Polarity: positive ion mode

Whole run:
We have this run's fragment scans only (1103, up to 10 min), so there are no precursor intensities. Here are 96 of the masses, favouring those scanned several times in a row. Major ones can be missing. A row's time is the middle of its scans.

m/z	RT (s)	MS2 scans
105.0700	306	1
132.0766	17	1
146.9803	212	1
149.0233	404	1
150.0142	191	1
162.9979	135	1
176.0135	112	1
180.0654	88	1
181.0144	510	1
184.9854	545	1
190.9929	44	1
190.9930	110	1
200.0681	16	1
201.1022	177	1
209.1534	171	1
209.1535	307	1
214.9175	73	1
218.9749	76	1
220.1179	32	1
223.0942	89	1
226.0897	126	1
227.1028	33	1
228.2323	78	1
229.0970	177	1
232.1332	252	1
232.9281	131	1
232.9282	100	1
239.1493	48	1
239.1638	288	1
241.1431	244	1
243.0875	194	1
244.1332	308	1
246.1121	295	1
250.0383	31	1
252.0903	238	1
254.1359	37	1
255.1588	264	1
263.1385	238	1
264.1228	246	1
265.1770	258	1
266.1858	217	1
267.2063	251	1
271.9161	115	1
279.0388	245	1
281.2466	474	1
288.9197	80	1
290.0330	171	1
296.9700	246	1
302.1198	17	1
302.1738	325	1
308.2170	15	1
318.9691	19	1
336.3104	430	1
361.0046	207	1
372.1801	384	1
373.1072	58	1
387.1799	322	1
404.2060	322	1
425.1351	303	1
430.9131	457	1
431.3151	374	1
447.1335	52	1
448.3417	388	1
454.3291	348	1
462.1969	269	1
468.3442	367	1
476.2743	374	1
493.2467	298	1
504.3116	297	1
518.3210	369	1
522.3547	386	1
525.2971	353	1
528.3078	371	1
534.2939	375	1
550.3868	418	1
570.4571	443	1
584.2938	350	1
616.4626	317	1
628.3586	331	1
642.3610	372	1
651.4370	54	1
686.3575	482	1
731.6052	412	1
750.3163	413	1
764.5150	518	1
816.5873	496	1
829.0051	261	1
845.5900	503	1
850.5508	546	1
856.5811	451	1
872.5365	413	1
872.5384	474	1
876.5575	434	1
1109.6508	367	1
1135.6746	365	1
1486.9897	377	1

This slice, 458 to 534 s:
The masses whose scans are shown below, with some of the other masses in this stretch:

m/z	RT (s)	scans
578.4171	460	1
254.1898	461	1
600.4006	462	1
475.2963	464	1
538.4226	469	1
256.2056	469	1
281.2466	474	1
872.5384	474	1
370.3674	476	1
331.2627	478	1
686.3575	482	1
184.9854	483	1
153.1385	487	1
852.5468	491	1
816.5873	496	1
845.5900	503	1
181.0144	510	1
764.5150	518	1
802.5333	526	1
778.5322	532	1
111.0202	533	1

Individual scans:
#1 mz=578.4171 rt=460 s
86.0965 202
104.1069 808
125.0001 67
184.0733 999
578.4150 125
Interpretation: LPC 22:1, C30H60NO7P, [M+H]+; lysophosphatidylcholine by its class-specific fragments.
Peak assignments: 578.4150 C30H61NO7P+ precursor; 184.0733 C5H15NO4P+; 125.0001 C2H6O4P+; 104.1069 C5H14NO+; 86.0965 C5H12N+

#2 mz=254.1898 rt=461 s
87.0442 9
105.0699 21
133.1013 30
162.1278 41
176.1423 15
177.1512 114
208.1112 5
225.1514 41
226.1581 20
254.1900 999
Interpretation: Composition C18H24N+; not identified further. Estimated probability 0.98.
Peak assignments: 254.1900 C18H24N+ precursor; 226.1581 C16H20N+ loss of C2H4; 225.1514 C16H19N+•; 177.1512 C12H19N+•; 162.1278 C11H16N+ loss of C7H8; 133.1013 C10H13+; 105.0699 C8H9+

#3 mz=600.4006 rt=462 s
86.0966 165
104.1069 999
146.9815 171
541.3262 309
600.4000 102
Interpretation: Elutes with scan 1, and together they fit one molecule, C30H60NO7P, as [M+H]+ there and [M+Na]+ here. The ion is then C30H60NNaO7P+.
Peak assignments: 600.4000 C30H60NNaO7P+ precursor; 541.3262 C27H51NaO7P+ loss of C3H9N; 146.9815 C2H5NaO4P+; 104.1069 C5H14NO+; 86.0966 C5H12N+

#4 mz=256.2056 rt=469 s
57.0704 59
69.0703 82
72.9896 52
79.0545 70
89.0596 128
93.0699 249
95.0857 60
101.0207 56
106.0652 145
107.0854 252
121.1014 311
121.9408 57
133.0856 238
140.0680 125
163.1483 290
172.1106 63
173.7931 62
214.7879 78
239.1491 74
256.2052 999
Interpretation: Composition C18H26N+; not identified further. Estimated probability 1.00.
Chance of each structure for C18H25N [M+H]+: 3,5-diethyl-1-phenyl-2-propyl-2H-pyridine, CCCC1C(CC)=CC(CC)=CN1c1ccccc1 29%; other 71%
Peak assignments: 256.2052 C18H26N+ precursor; 163.1483 C12H19+ loss of C6H7N; 121.1014 C9H13+; 107.0854 C8H11+; 106.0652 C7H8N+; 95.0857 C7H11+; 93.0699 C7H9+; 79.0545 C6H7+; 69.0703 C5H9+; 57.0704 C4H9+

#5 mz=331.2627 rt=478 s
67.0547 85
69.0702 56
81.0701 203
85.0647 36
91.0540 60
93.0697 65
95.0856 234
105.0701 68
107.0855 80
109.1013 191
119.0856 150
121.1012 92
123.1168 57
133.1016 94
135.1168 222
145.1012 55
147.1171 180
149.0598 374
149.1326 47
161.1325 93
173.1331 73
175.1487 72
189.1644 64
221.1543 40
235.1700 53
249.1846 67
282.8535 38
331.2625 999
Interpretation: Composition C22H35O2+; not identified further. Estimated probability 1.00.
Peak assignments: 331.2625 C22H35O2+ precursor; 249.1846 C16H25O2+ loss of C6H10; 235.1700 C15H23O2+ loss of C7H12; 221.1543 C14H21O2+; 189.1644 C14H21+; 175.1487 C13H19+; 173.1331 C13H17+; 161.1325 C12H17+; 149.1326 C11H17+; 149.0598 C9H9O2+; 147.1171 C11H15+; 145.1012 C11H13+; 135.1168 C10H15+; 133.1016 C10H13+; 123.1168 C9H15+; 121.1012 C9H13+; 119.0856 C9H11+; 109.1013 C8H13+; 107.0855 C8H11+; 105.0701 C8H9+; 95.0856 C7H11+; 93.0697 C7H9+; 91.0540 C7H7+; 85.0647 C5H9O+; 81.0701 C6H9+; 69.0702 C5H9+; 67.0547 C5H7+

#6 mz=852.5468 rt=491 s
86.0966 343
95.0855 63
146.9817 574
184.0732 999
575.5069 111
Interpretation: By mass alone: 95.0855 C7H11+, 86.0966 C5H12N+. No confident formula. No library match.

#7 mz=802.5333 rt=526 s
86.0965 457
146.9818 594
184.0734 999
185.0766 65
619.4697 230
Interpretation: Composition C44H78NNaO8P+; not identified further. Estimated probability 0.97.
Peak assignments: 146.9818 C2H5NaO4P+; 86.0965 C5H12N+

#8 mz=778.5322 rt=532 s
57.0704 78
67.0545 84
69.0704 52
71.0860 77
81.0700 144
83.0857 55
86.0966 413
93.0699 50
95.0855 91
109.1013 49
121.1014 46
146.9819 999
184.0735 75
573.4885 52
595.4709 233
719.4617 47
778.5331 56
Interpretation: Lipid PC 34:3 (C42H78NO8P, [M+Na]+); chains and positions are not fixed. Estimated probability 0.93.
Peak assignments: 778.5331 C42H78NNaO8P+ precursor; 719.4617 C39H69NaO8P+ loss of C3H9N; 573.4885 C37H65O4+; 146.9819 C2H5NaO4P+; 121.1014 C9H13+; 109.1013 C8H13+; 95.0855 C7H11+; 93.0699 C7H9+; 86.0966 C5H12N+; 83.0857 C6H11+; 81.0700 C6H9+; 71.0860 C5H11+; 69.0704 C5H9+; 67.0545 C5H7+; 57.0704 C4H9+

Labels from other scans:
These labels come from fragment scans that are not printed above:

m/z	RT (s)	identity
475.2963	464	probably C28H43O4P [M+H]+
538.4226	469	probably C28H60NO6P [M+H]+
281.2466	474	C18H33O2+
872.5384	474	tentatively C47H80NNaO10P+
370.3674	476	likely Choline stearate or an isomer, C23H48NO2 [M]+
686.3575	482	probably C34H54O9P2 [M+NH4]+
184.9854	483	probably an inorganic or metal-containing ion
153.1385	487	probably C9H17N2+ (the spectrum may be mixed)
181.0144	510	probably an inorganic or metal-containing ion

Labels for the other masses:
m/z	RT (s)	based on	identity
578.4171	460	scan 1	LPC 22:1, C30H60NO7P [M+H]+
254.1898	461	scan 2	C18H24N+
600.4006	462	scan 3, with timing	probably [M+Na]+ of the molecule that gives 578.4171 (LPC 22:1)
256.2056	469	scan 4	C18H26N+
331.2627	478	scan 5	C22H35O2+
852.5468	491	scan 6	unknown
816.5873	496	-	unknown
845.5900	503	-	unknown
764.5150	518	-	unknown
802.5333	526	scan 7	C44H78NNaO8P+
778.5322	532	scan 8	PC 34:3, C42H78NO8P [M+Na]+
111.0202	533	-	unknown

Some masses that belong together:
- At 460 s, 2 masses probably come from one molecule, LPC 22:1 (C30H60NO7P): 578.4171 [M+H]+ and 600.4006 [M+Na]+.